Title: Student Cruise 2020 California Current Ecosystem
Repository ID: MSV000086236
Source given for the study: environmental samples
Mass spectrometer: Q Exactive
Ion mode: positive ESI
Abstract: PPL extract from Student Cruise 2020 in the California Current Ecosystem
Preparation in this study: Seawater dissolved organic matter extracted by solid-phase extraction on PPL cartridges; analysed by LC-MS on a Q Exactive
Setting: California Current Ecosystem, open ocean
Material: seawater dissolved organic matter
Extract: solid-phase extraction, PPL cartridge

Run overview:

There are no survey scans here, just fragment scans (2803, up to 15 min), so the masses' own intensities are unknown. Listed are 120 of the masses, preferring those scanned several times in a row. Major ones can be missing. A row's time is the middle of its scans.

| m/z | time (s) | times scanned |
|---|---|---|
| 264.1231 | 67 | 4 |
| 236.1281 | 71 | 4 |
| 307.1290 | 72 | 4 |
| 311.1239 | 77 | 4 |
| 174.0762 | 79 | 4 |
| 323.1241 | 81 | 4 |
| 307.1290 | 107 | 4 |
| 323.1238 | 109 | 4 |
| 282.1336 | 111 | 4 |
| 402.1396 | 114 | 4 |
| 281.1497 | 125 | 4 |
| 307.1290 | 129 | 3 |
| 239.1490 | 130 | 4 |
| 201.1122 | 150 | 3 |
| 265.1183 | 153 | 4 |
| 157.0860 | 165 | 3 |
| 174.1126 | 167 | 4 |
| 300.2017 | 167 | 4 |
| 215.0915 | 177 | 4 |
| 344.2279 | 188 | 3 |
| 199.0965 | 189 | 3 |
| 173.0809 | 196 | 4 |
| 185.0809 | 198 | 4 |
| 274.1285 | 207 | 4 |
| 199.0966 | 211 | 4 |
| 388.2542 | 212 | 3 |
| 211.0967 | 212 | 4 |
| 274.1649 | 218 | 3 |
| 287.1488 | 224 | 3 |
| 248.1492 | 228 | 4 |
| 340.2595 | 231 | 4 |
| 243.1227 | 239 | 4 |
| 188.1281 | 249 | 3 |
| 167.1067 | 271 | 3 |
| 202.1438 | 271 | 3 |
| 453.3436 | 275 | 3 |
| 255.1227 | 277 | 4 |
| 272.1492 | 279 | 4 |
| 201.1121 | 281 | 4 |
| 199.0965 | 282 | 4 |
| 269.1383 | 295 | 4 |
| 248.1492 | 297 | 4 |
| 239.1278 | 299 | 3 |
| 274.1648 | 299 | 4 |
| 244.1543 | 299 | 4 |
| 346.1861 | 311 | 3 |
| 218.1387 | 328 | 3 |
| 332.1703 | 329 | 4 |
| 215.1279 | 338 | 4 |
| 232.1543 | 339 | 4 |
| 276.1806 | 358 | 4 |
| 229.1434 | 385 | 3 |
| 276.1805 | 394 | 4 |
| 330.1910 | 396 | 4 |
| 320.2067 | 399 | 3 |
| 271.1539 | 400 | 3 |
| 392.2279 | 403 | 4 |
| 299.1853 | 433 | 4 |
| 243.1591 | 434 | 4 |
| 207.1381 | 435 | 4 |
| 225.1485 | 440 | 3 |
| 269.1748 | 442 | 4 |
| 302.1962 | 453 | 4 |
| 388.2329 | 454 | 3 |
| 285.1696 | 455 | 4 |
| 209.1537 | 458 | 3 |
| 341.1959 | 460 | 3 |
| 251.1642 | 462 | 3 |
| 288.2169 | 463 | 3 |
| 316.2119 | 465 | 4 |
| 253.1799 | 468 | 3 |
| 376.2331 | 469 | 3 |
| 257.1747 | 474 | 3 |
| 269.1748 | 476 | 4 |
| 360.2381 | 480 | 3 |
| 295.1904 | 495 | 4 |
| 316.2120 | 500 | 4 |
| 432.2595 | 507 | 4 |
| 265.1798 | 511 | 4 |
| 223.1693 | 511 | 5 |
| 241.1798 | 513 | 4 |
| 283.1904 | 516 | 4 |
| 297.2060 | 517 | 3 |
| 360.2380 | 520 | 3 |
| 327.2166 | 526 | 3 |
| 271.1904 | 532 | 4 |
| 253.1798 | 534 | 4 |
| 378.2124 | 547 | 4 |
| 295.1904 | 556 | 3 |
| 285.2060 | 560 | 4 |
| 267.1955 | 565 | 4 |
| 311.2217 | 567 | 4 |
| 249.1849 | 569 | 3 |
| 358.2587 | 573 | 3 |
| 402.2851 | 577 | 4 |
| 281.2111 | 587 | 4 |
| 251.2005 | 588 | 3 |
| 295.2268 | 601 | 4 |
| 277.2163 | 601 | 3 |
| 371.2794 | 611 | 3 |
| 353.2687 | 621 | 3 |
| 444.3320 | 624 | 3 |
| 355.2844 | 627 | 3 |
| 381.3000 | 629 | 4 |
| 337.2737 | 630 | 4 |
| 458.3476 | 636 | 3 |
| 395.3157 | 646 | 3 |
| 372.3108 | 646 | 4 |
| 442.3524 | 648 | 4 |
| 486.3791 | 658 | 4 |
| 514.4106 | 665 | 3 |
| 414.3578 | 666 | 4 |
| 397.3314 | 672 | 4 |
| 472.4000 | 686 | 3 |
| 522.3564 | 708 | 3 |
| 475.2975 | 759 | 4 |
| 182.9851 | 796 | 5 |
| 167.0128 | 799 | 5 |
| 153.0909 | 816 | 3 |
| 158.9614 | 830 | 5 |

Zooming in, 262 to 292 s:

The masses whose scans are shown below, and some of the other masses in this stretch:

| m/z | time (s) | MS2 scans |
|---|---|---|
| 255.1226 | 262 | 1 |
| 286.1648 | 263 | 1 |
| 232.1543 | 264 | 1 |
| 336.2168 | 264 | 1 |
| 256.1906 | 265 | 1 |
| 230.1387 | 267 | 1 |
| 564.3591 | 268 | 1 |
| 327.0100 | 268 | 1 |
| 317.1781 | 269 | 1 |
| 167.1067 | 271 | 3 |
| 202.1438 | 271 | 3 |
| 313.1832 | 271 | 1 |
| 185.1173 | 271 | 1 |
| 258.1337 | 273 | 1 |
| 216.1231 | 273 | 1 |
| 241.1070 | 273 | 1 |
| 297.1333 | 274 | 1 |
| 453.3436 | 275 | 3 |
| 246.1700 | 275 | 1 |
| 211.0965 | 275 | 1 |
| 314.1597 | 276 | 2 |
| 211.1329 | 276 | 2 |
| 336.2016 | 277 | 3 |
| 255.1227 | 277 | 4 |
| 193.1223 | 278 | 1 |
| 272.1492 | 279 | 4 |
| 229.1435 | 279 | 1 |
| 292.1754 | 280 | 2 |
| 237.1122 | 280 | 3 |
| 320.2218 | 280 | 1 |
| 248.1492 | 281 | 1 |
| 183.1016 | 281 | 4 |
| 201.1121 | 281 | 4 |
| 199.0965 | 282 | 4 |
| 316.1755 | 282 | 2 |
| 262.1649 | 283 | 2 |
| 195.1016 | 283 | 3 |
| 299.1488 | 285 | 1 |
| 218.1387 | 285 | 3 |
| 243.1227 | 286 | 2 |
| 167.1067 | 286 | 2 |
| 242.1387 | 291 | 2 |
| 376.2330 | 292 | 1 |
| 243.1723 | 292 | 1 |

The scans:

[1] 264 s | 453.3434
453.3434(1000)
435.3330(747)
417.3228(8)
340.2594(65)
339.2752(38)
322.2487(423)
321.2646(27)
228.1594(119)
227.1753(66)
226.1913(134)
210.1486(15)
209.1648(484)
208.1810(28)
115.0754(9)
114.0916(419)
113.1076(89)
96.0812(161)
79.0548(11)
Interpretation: Ion formula C24H45N4O4+; adduct and structure open. Confidence 0.99. Likely class: Lactams.
Annotated peaks:
- 96.0812 = C6H10N+
- 113.1076 = C6H13N2+
- 114.0916 = C6H12NO+
- 209.1648 = C12H21N2O+
- 226.1913 = C12H24N3O+
- 227.1753 = C12H23N2O2+
- 228.1594 = C12H22NO3+
- 435.3330 = C24H43N4O3+ (loss of H2O)
- 453.3434 = precursor

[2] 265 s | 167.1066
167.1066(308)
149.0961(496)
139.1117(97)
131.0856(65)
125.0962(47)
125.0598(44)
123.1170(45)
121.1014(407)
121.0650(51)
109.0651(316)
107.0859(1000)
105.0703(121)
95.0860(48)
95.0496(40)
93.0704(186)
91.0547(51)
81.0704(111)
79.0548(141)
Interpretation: Ion formula C10H15O2+; adduct and structure open. Possibly formed in the source. Confidence 1.00.
Annotated peaks:
- 79.0548 = C6H7+ (loss of C4H8O2)
- 81.0704 = C6H9+ (loss of C4H6O2)
- 91.0547 = C7H7+ (loss of C3H8O2)
- 93.0704 = C7H9+ (loss of C3H6O2)
- 95.0496 = C6H7O+ (loss of C4H8O)
- 95.0860 = C7H11+ (loss of C3H4O2)
- 105.0703 = C8H9+ (loss of C2H6O2)
- 107.0859 = C8H11+ (loss of C2H4O2)
- 109.0651 = C7H9O+ (loss of C3H6O)
- 121.0650 = C8H9O+ (loss of C2H6O)
- 125.0598 = C7H9O2+ (loss of C3H6)
- 131.0856 = C10H11+ (loss of 2 H2O)
- 139.1117 = C9H15O+ (loss of CO)
- 149.0961 = C10H13O+ (loss of H2O)
- 167.1066 = precursor

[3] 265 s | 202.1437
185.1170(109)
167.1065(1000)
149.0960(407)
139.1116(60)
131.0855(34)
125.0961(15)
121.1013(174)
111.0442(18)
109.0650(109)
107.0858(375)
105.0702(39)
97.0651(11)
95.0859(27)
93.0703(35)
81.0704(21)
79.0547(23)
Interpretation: Likely formula C10H16O3 ([M+NH4]+, ion C10H20NO3+). Confidence 0.99. Likely class: Lactones.
Annotated peaks:
- 107.0858 = C8H11+
- 109.0650 = C7H9O+
- 139.1116 = C9H15O+ (loss of CH5NO2)
- 149.0960 = C10H13O+ (loss of 2 H2O + NH3)
- 167.1065 = C10H15O2+ (loss of H2O + NH3)
- 185.1170 = C10H17O3+ (loss of NH3)
Possible structures for C10H16O3 [M+NH4]+ (probability):
- CC(=O)CCCCC1CCC(=O)O1 (in silico) 0.17
- CC(=O)CCC1CC(=O)OC1(C)C 0.03
- 6,6-dimethyl-5-(2-oxopropyl)oxan-2-one, CC(=O)CC1CCC(=O)OC1(C)C 0.03
- other 0.77

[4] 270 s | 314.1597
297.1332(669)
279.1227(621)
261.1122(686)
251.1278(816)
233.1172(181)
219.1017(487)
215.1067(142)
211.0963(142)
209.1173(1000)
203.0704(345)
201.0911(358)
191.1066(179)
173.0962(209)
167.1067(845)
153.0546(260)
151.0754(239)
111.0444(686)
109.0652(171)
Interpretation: Likely formula C15H20O6 ([M+NH4]+, ion C15H24NO6+). Confidence 0.98.
Annotated peaks:
- 109.0652 = C7H9O+
- 111.0444 = C6H7O2+
- 151.0754 = C9H11O2+
- 153.0546 = C8H9O3+
- 167.1067 = C10H15O2+
- 173.0962 = C12H13O+
- 191.1066 = C12H15O2+
- 201.0911 = C13H13O2+
- 203.0704 = C12H11O3+
- 209.1173 = C12H17O3+
- 211.0963 = C11H15O4+
- 215.1067 = C14H15O2+
- 219.1017 = C13H15O3+
- 233.1172 = C14H17O3+
- 251.1278 = C14H19O4+ (loss of CH5NO2)
- 261.1122 = C15H17O4+ (loss of 2 H2O + NH3)
- 279.1227 = C15H19O5+ (loss of H2O + NH3)
- 297.1332 = C15H21O6+ (loss of NH3)

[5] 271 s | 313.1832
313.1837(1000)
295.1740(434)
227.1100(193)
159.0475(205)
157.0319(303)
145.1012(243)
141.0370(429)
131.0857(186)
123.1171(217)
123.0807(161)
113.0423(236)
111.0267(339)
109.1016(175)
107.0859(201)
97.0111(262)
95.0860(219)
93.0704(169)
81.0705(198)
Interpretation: The ion is best explained as C17H29O3S+.
Annotated peaks:
- 81.0705 = C6H9+
- 93.0704 = C7H9+
- 95.0860 = C7H11+
- 97.0111 = C5H5S+
- 107.0859 = C8H11+
- 109.1016 = C8H13+
- 111.0267 = C6H7S+
- 113.0423 = C6H9S+
- 131.0857 = C10H11+
- 141.0370 = C7H9OS+
- 145.1012 = C11H13+
- 157.0319 = C7H9O2S+
- 159.0475 = C7H11O2S+
- 227.1100 = C12H19O2S+ (loss of C5H10O)
- 295.1740 = C17H27O2S+ (loss of H2O)
- 313.1837 = precursor

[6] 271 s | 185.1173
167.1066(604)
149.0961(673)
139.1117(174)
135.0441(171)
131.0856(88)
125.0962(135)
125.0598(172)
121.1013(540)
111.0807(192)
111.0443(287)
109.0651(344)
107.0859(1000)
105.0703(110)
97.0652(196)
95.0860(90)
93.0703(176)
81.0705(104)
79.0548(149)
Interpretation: Comes out with scan 3, and together they fit one molecule, C10H16O3, as [M+NH4]+ there and [M+H]+ here. So this ion is probably C10H17O3+.
Annotated peaks:
- 79.0548 = C6H7+
- 81.0705 = C6H9+
- 93.0703 = C7H9+ (loss of C3H8O3)
- 95.0860 = C7H11+ (loss of C3H6O3)
- 97.0652 = C6H9O+ (loss of C4H8O2)
- 105.0703 = C8H9+
- 107.0859 = C8H11+ (loss of C2H6O3)
- 109.0651 = C7H9O+ (loss of C3H8O2)
- 111.0443 = C6H7O2+ (loss of C4H10O)
- 111.0807 = C7H11O+ (loss of C3H6O2)
- 125.0598 = C7H9O2+ (loss of C3H8O)
- 131.0856 = C10H11+ (loss of 3 H2O)
- 139.1117 = C9H15O+ (loss of CH2O2)
- 149.0961 = C10H13O+ (loss of 2 H2O)
- 167.1066 = C10H15O2+ (loss of H2O)

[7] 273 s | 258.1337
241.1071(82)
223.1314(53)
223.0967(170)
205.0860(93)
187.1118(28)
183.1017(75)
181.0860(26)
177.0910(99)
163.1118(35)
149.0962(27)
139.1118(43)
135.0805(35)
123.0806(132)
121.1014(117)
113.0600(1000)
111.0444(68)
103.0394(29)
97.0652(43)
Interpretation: Ion formula C12H20NO5+; adduct and structure open. Confidence 1.00.
Annotated peaks:
- 97.0652 = C6H9O+
- 111.0444 = C6H7O2+
- 113.0600 = C6H9O2+
- 139.1118 = C9H15O+
- 177.0910 = C11H13O2+
- 183.1017 = C10H15O3+ (loss of C2H5NO2)
- 205.0860 = C12H13O3+ (loss of 2 H2O + NH3)
- 223.0967 = C12H15O4+ (loss of H2O + NH3)
- 241.1071 = C12H17O5+ (loss of NH3)

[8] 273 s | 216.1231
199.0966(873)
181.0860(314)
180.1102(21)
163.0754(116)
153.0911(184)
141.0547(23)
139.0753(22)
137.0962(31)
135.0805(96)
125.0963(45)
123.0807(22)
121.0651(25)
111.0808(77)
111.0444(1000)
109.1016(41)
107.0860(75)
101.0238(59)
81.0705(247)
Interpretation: Ion formula C10H18NO4+; adduct and structure open. Confidence 1.00.
Annotated peaks:
- 81.0705 = C6H9+
- 101.0238 = C4H5O3+
- 107.0860 = C8H11+
- 109.1016 = C8H13+
- 111.0444 = C6H7O2+
- 111.0808 = C7H11O+
- 135.0805 = C9H11O+
- 153.0911 = C9H13O2+ (loss of CH5NO2)
- 163.0754 = C10H11O2+ (loss of 2 H2O + NH3)
- 181.0860 = C10H13O3+ (loss of H2O + NH3)
- 199.0966 = C10H15O4+ (loss of NH3)

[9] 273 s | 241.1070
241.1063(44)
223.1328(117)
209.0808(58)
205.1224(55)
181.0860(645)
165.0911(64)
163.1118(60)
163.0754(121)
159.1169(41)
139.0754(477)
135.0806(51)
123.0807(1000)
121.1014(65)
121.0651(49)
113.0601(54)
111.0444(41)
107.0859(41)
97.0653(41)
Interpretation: Likely formula C12H16O5 ([M+H]+, ion C12H17O5+). Confidence 0.82.
Annotated peaks:
- 97.0653 = C6H9O+
- 107.0859 = C8H11+
- 111.0444 = C6H7O2+
- 113.0601 = C6H9O2+
- 121.0651 = C8H9O+
- 135.0806 = C9H11O+
- 163.0754 = C10H11O2+ (loss of C2H6O3)
- 163.1118 = C11H15O+ (loss of CH2O4)
- 165.0911 = C10H13O2+ (loss of C2H4O3)
- 181.0860 = C10H13O3+ (loss of C2H4O2)
- 209.0808 = C11H13O4+ (loss of CH4O)
- 241.1063 = precursor

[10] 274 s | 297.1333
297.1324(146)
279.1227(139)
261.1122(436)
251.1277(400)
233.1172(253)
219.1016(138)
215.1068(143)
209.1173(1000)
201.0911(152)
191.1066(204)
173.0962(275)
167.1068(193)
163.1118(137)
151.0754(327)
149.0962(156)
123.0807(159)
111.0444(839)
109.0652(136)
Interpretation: Appears at about the same time as scan 4, and the two masses fit one molecule, C15H20O6, as [M+NH4]+ there and [M+H]+ here. That would make the ion C15H21O6+.
Annotated peaks:
- 109.0652 = C7H9O+
- 111.0444 = C6H7O2+
- 149.0962 = C10H13O+
- 151.0754 = C9H11O2+
- 163.1118 = C11H15O+
- 167.1068 = C10H15O2+
- 173.0962 = C12H13O+
- 191.1066 = C12H15O2+
- 201.0911 = C13H13O2+
- 209.1173 = C12H17O3+ (loss of C3H4O3)
- 215.1068 = C14H15O2+
- 219.1016 = C13H15O3+ (loss of C2H6O3)
- 233.1172 = C14H17O3+ (loss of CH2O2 + H2O)
- 251.1277 = C14H19O4+ (loss of CH2O2)
- 261.1122 = C15H17O4+ (loss of 2 H2O)
- 279.1227 = C15H19O5+ (loss of H2O)
- 297.1324 = precursor
Possible structures for C15H20O6 [M+H]+ (probability):
- Cyclocalopin A, CC1=CCC2(C(O)C1=O)C1C(C)COC(=O)C1OC2(C)O 0.11
- other 0.89

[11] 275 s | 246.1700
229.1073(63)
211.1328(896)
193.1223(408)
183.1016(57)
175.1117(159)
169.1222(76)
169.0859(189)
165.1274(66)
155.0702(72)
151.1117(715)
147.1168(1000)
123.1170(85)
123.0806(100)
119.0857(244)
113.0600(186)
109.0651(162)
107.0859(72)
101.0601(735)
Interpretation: Likely formula C12H20O4 ([M+NH4]+, ion C12H24NO4+). Confidence 0.99.
Annotated peaks:
- 101.0601 = C5H9O2+
- 107.0859 = C8H11+
- 109.0651 = C7H9O+
- 113.0600 = C6H9O2+
- 119.0857 = C9H11+
- 151.1117 = C10H15O+
- 165.1274 = C11H17O+
- 169.0859 = C9H13O3+
- 169.1222 = C10H17O2+ (loss of C2H7NO2)
- 175.1117 = C12H15O+
- 183.1016 = C10H15O3+
- 193.1223 = C12H17O2+ (loss of 2 H2O + NH3)
- 211.1328 = C12H19O3+ (loss of H2O + NH3)

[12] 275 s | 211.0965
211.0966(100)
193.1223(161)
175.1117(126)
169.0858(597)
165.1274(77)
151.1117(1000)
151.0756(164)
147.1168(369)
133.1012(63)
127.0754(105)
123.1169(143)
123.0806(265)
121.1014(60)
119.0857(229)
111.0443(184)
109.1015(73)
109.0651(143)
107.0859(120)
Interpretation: Likely formula C11H14O4 ([M+H]+, ion C11H15O4+). Confidence 0.96.
Annotated peaks:
- 107.0859 = C8H11+
- 109.0651 = C7H9O+
- 109.1015 = C8H13+
- 111.0443 = C6H7O2+
- 119.0857 = C9H11+ (loss of C2H4O4)
- 127.0754 = C7H11O2+ (loss of C4H4O2)
- 151.0756 = C9H11O2+ (loss of C2H4O2)
- 169.0858 = C9H13O3+ (loss of C2H2O)
- 211.0966 = precursor

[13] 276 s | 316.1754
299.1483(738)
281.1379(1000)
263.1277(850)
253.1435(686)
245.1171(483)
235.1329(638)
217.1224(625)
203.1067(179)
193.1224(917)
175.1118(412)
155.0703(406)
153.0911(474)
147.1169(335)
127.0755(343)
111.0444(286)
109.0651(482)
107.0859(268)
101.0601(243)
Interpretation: Likely formula C15H22O6 ([M+NH4]+, ion C15H26NO6+). Confidence 0.99.
Annotated peaks:
- 101.0601 = C5H9O2+
- 107.0859 = C8H11+
- 109.0651 = C7H9O+
- 111.0444 = C6H7O2+
- 127.0755 = C7H11O2+
- 153.0911 = C9H13O2+
- 155.0703 = C8H11O3+
- 175.1118 = C12H15O+
- 193.1224 = C12H17O2+
- 203.1067 = C13H15O2+
- 217.1224 = C14H17O2+
- 235.1329 = C14H19O3+
- 245.1171 = C15H17O3+
- 253.1435 = C14H21O4+ (loss of CH5NO2)
- 263.1277 = C15H19O4+ (loss of 2 H2O + NH3)

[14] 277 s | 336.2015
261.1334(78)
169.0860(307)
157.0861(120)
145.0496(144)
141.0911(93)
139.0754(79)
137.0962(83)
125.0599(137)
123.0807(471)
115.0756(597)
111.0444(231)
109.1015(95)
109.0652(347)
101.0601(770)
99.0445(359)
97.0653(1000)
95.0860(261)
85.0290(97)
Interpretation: Likely formula C15H26O7 ([M+NH4]+, ion C15H30NO7+). Confidence 0.88.
Annotated peaks:
- 85.0290 = C4H5O2+
- 95.0860 = C7H11+
- 97.0653 = C6H9O+
- 99.0445 = C5H7O2+
- 101.0601 = C5H9O2+
- 109.0652 = C7H9O+
- 109.1015 = C8H13+
- 111.0444 = C6H7O2+
- 115.0756 = C6H11O2+
- 125.0599 = C7H9O2+
- 141.0911 = C8H13O2+
- 145.0496 = C6H9O4+
- 157.0861 = C8H13O3+
- 169.0860 = C9H13O3+
- 261.1334 = C12H21O6+ (loss of C3H9NO)

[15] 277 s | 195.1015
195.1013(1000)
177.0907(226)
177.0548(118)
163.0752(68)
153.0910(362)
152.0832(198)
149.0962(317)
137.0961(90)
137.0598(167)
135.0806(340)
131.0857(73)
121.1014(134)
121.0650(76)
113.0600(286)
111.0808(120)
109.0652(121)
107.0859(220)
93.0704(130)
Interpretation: Ion formula C11H15O3+; adduct and structure open. Confidence 1.00.
Annotated peaks:
- 93.0704 = C7H9+
- 107.0859 = C8H11+ (loss of C3H4O3)
- 109.0652 = C7H9O+ (loss of C4H6O2)
- 111.0808 = C7H11O+ (loss of C4H4O2)
- 113.0600 = C6H9O2+ (loss of C5H6O)
- 121.0650 = C8H9O+ (loss of C3H6O2)
- 131.0857 = C10H11+ (loss of CH2O2 + H2O)
- 135.0806 = C9H11O+ (loss of C2H4O2)
- 137.0598 = C8H9O2+ (loss of C3H6O)
- 149.0962 = C10H13O+ (loss of CH2O2)
- 152.0832 = C9H12O2+•
- 153.0910 = C9H13O2+ (loss of C2H2O)
- 163.0752 = C10H11O2+ (loss of CH4O)
- 177.0907 = C11H13O2+ (loss of H2O)
- 195.1013 = precursor

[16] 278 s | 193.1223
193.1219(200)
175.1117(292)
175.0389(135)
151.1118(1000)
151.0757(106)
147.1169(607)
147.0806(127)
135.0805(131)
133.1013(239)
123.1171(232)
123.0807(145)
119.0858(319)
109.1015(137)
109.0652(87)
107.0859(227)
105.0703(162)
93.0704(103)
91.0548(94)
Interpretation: Ion formula C12H17O2+; adduct and structure open. Confidence 1.00.
Annotated peaks:
- 91.0548 = C7H7+
- 93.0704 = C7H9+
- 105.0703 = C8H9+ (loss of C4H8O2)
- 107.0859 = C8H11+ (loss of C4H6O2)
- 109.0652 = C7H9O+ (loss of C5H8O)
- 109.1015 = C8H13+ (loss of C4H4O2)
- 119.0858 = C9H11+ (loss of C3H6O2)
- 135.0805 = C9H11O+ (loss of C3H6O)
- 147.0806 = C10H11O+ (loss of C2H6O)
- 151.0757 = C9H11O2+ (loss of C3H6)
- 151.1118 = C10H15O+ (loss of C2H2O)
- 175.1117 = C12H15O+ (loss of H2O)
- 193.1219 = precursor

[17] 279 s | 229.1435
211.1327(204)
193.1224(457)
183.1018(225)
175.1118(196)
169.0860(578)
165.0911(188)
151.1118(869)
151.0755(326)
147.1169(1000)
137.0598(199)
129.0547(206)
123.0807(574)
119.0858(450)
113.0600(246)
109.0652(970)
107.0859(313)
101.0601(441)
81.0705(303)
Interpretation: Likely formula C12H20O4 ([M+H]+, ion C12H21O4+). Confidence 0.95.
Annotated peaks:
- 81.0705 = C6H9+
- 101.0601 = C5H9O2+
- 107.0859 = C8H11+
- 109.0652 = C7H9O+
- 113.0600 = C6H9O2+
- 119.0858 = C9H11+
- 129.0547 = C6H9O3+
- 151.0755 = C9H11O2+
- 151.1118 = C10H15O+ (loss of C2H6O3)
- 165.0911 = C10H13O2+
- 169.0860 = C9H13O3+ (loss of C3H8O)
- 175.1118 = C12H15O+ (loss of 3 H2O)
- 183.1018 = C10H15O3+ (loss of C2H6O)
- 193.1224 = C12H17O2+ (loss of 2 H2O)
- 211.1327 = C12H19O3+ (loss of H2O)

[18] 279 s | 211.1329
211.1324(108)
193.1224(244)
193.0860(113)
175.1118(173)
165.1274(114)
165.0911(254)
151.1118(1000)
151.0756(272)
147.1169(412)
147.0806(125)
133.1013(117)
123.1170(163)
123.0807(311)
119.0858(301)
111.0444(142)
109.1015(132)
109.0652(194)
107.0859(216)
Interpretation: Ion formula C12H19O3+; adduct and structure open. Confidence 1.00.
Annotated peaks:
- 107.0859 = C8H11+
- 109.0652 = C7H9O+
- 109.1015 = C8H13+
- 111.0444 = C6H7O2+
- 119.0858 = C9H11+ (loss of C3H8O3)
- 147.0806 = C10H11O+
- 151.0756 = C9H11O2+ (loss of C3H8O)
- 151.1118 = C10H15O+ (loss of C2H4O2)
- 165.0911 = C10H13O2+ (loss of C2H6O)
- 165.1274 = C11H17O+ (loss of CH2O2)
- 175.1118 = C12H15O+ (loss of 2 H2O)
- 193.1224 = C12H17O2+ (loss of H2O)
- 211.1324 = precursor

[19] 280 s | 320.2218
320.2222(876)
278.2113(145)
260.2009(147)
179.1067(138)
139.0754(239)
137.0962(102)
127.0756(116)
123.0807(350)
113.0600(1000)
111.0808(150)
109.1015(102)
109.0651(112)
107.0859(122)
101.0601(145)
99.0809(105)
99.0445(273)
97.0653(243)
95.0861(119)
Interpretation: Ion formula C19H30NO3+; adduct and structure open. Confidence 0.98.
Annotated peaks:
- 95.0861 = C7H11+
- 97.0653 = C6H9O+
- 99.0445 = C5H7O2+
- 99.0809 = C6H11O+
- 101.0601 = C5H9O2+
- 107.0859 = C8H11+
- 109.0651 = C7H9O+
- 109.1015 = C8H13+
- 111.0808 = C7H11O+
- 113.0600 = C6H9O2+
- 127.0756 = C7H11O2+
- 179.1067 = C11H15O2+
- 260.2009 = C17H26NO+ (loss of C2H4O2)
- 278.2113 = C17H28NO2+ (loss of C2H2O)
- 320.2222 = precursor

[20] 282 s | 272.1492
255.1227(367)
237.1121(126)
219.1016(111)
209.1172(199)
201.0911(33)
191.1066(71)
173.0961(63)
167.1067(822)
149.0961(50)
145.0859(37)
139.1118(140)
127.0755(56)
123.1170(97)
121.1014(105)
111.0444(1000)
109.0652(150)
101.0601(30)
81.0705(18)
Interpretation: Likely formula C13H18O5 ([M+NH4]+, ion C13H22NO5+). Confidence 0.98.
Annotated peaks:
- 109.0652 = C7H9O+
- 111.0444 = C6H7O2+
- 127.0755 = C7H11O2+
- 139.1118 = C9H15O+
- 149.0961 = C10H13O+
- 167.1067 = C10H15O2+
- 173.0961 = C12H13O+
- 191.1066 = C12H15O2+
- 209.1172 = C12H17O3+ (loss of CH5NO2)
- 219.1016 = C13H15O3+ (loss of 2 H2O + NH3)
- 237.1121 = C13H17O4+ (loss of H2O + NH3)
- 255.1227 = C13H19O5+ (loss of NH3)

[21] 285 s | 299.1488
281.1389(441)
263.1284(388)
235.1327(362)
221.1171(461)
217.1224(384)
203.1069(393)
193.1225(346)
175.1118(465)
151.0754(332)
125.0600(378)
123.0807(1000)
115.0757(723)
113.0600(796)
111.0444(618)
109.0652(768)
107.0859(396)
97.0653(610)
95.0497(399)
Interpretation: Elutes with scan 13, and together they fit one molecule, C15H22O6, as [M+NH4]+ there and [M+H]+ here. So this ion is probably C15H23O6+.
Annotated peaks:
- 95.0497 = C6H7O+
- 97.0653 = C6H9O+
- 107.0859 = C8H11+
- 109.0652 = C7H9O+
- 111.0444 = C6H7O2+
- 113.0600 = C6H9O2+
- 115.0757 = C6H11O2+
- 125.0600 = C7H9O2+
- 151.0754 = C9H11O2+
- 175.1118 = C12H15O+
- 193.1225 = C12H17O2+
- 203.1069 = C13H15O2+
- 217.1224 = C14H17O2+
- 221.1171 = C13H17O3+ (loss of C2H6O3)
- 235.1327 = C14H19O3+ (loss of CH2O2 + H2O)
- 263.1284 = C15H19O4+ (loss of 2 H2O)
- 281.1389 = C15H21O5+ (loss of H2O)

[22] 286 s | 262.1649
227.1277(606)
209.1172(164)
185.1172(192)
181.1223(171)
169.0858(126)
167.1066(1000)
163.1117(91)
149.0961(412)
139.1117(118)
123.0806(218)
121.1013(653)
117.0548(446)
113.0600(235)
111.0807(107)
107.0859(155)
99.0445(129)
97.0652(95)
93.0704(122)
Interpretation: Likely formula C12H20O5 ([M+NH4]+, ion C12H24NO5+). Confidence 0.99.
Annotated peaks:
- 93.0704 = C7H9+
- 97.0652 = C6H9O+
- 99.0445 = C5H7O2+
- 107.0859 = C8H11+
- 111.0807 = C7H11O+
- 113.0600 = C6H9O2+
- 117.0548 = C5H9O3+
- 139.1117 = C9H15O+
- 149.0961 = C10H13O+
- 163.1117 = C11H15O+
- 167.1066 = C10H15O2+
- 169.0858 = C9H13O3+
- 181.1223 = C11H17O2+
- 185.1172 = C10H17O3+ (loss of C2H7NO2)
- 209.1172 = C12H17O3+ (loss of 2 H2O + NH3)
- 227.1277 = C12H19O4+ (loss of H2O + NH3)

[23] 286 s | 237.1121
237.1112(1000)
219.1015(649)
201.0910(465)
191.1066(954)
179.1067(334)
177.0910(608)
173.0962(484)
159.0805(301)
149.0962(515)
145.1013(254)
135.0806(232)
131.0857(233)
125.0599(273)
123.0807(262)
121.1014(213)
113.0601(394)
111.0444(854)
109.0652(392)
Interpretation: Mass differences fit H2O to 219.1015, CH2O2 to 191.1066, C2H4O2 to 177.0910, CH2O2 + H2O to 173.0962. By mass alone: 173.0962 C12H13O+, 159.0805 C11H11O+, 149.0962 C10H13O+, 145.1013 C11H13+, 135.0806 C9H11O+, 131.0857 C10H11+, 125.0599 C7H9O2+, 113.0601 C6H9O2+, 111.0444 C6H7O2+, 109.0652 C7H9O+.

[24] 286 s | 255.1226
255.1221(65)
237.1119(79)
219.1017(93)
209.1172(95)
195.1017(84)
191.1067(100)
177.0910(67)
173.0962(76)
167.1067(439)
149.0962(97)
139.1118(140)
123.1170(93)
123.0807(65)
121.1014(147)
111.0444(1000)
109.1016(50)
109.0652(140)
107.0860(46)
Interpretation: Comes out with scan 20, and together they fit one molecule, C13H18O5, as [M+NH4]+ there and [M+H]+ here. That would make the ion C13H19O5+.
Annotated peaks:
- 107.0860 = C8H11+
- 109.0652 = C7H9O+
- 109.1016 = C8H13+
- 111.0444 = C6H7O2+
- 139.1118 = C9H15O+
- 149.0962 = C10H13O+
- 167.1067 = C10H15O2+ (loss of C3H4O3)
- 173.0962 = C12H13O+
- 177.0910 = C11H13O2+ (loss of C2H6O3)
- 191.1067 = C12H15O2+ (loss of CH2O2 + H2O)
- 195.1017 = C11H15O3+ (loss of C2H4O2)
- 209.1172 = C12H17O3+ (loss of CH2O2)
- 219.1017 = C13H15O3+ (loss of 2 H2O)
- 237.1119 = C13H17O4+ (loss of H2O)
- 255.1221 = precursor

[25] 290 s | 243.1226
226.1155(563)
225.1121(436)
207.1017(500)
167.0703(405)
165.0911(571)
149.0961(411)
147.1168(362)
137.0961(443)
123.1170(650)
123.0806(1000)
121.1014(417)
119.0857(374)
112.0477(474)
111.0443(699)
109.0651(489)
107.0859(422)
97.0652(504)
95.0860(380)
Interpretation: Ion formula C12H19O5+; adduct and structure open. Confidence 1.00.
Annotated peaks:
- 95.0860 = C7H11+
- 97.0652 = C6H9O+
- 107.0859 = C8H11+
- 109.0651 = C7H9O+
- 111.0443 = C6H7O2+
- 119.0857 = C9H11+
- 149.0961 = C10H13O+ (loss of C2H6O4)
- 165.0911 = C10H13O2+ (loss of C2H6O3)
- 167.0703 = C9H11O3+ (loss of C3H8O2)
- 207.1017 = C12H15O3+ (loss of 2 H2O)
- 225.1121 = C12H17O4+ (loss of H2O)

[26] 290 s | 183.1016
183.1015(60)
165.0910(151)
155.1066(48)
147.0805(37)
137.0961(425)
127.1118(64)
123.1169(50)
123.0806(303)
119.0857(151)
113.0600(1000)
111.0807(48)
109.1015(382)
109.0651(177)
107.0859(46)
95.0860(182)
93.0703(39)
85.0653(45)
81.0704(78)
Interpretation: Ion formula C10H15O3+; adduct and structure open. A better scan would help confirm this. Confidence 0.97.
Annotated peaks:
- 81.0704 = C6H9+
- 85.0653 = C5H9O+ (loss of C5H6O2)
- 95.0860 = C7H11+ (loss of C3H4O3)
- 107.0859 = C8H11+ (loss of C2H4O3)
- 109.0651 = C7H9O+ (loss of C3H6O2)
- 109.1015 = C8H13+ (loss of C2H2O3)
- 111.0807 = C7H11O+ (loss of C3H4O2)
- 113.0600 = C6H9O2+ (loss of C4H6O)
- 119.0857 = C9H11+ (loss of CH2O2 + H2O)
- 127.1118 = C8H15O+ (loss of C2O2)
- 155.1066 = C9H15O2+ (loss of CO)
- 165.0910 = C10H13O2+ (loss of H2O)
- 183.1015 = precursor

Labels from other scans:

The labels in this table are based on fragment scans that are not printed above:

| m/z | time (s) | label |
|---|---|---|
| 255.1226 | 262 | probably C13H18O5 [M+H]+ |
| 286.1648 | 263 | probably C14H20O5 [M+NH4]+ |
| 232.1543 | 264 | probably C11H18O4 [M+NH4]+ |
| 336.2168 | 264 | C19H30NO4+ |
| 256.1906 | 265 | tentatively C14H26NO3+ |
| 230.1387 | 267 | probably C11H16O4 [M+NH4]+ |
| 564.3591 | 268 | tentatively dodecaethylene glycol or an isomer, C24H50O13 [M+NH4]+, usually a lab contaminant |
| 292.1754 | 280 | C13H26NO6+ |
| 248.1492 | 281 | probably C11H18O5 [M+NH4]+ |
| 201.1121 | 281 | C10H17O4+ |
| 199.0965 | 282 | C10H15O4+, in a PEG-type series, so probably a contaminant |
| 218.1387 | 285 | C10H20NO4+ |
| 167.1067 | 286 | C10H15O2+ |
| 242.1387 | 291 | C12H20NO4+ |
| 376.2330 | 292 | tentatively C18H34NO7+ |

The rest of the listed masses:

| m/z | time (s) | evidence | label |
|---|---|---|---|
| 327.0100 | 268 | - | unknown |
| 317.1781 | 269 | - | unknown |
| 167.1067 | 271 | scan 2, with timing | probably [M+H-H2O]+ of the molecule that gives 202.1438 (C10H16O3) |
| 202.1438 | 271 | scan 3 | probably C10H16O3 [M+NH4]+ |
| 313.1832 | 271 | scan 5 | C17H29O3S+ |
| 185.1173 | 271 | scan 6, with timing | probably [M+H]+ of the molecule that gives 202.1438 (C10H16O3) |
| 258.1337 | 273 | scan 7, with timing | probably [M+NH4]+ of the molecule that gives 241.1070 (C12H16O5) |
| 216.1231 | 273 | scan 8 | C10H18NO4+ |
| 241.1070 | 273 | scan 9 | probably C12H16O5 [M+H]+ |
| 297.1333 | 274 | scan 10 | probably C15H20O6 [M+H]+ |
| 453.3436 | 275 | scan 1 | C24H45N4O4+ |
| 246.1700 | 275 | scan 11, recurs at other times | probably C12H20O4 [M+NH4]+ (perhaps background, or a peak's tail) |
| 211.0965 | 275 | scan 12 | probably C11H14O4 [M+H]+ |
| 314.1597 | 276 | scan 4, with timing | probably [M+NH4]+ of the molecule that gives 297.1333 (C15H20O6) |
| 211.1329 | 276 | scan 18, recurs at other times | C12H19O3+ (perhaps background, or a peak's tail) |
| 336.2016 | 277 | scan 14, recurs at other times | probably C15H26O7 [M+NH4]+ (perhaps background, or a peak's tail) |
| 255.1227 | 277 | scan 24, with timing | probably [M+H]+ of the molecule that gives 272.1492 (C13H18O5) |
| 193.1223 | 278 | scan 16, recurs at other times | C12H17O2+ (perhaps background, or a peak's tail) |
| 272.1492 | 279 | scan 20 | probably C13H18O5 [M+NH4]+ |
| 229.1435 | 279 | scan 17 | probably C12H20O4 [M+H]+ |
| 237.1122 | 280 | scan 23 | unknown |
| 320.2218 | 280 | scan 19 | C19H30NO3+ |
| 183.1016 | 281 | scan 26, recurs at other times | probably C10H15O3+ (perhaps background, or a peak's tail) |
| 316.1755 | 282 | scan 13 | probably C15H22O6 [M+NH4]+ |
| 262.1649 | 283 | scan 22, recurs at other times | probably C12H20O5 [M+NH4]+ (perhaps background, or a peak's tail) |
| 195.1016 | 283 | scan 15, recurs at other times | C11H15O3+ (perhaps background, or a peak's tail) |
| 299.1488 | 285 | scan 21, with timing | probably [M+H]+ of the molecule that gives 316.1755 (C15H22O6) |
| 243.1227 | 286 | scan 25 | C12H19O5+, in a PEG-type series, so probably a contaminant |
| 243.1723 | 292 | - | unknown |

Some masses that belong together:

- At 271 s, 3 masses probably come from one molecule, C10H16O3: 202.1438 [M+NH4]+, 185.1173 [M+H]+ and 167.1067 [M+H-H2O]+.
- At 273 s, 2 masses probably come from one molecule, C12H16O5: 241.1070 [M+H]+ and 258.1337 [M+NH4]+.
- At 274 s, 2 masses probably come from one molecule, C15H20O6: 297.1333 [M+H]+ and 314.1597 [M+NH4]+.
- At 279 s, 2 masses probably come from one molecule, C13H18O5: 272.1492 [M+NH4]+ and 255.1227 [M+H]+.
- At 282 s, 2 masses probably come from one molecule, C15H22O6: 316.1755 [M+NH4]+ and 299.1488 [M+H]+.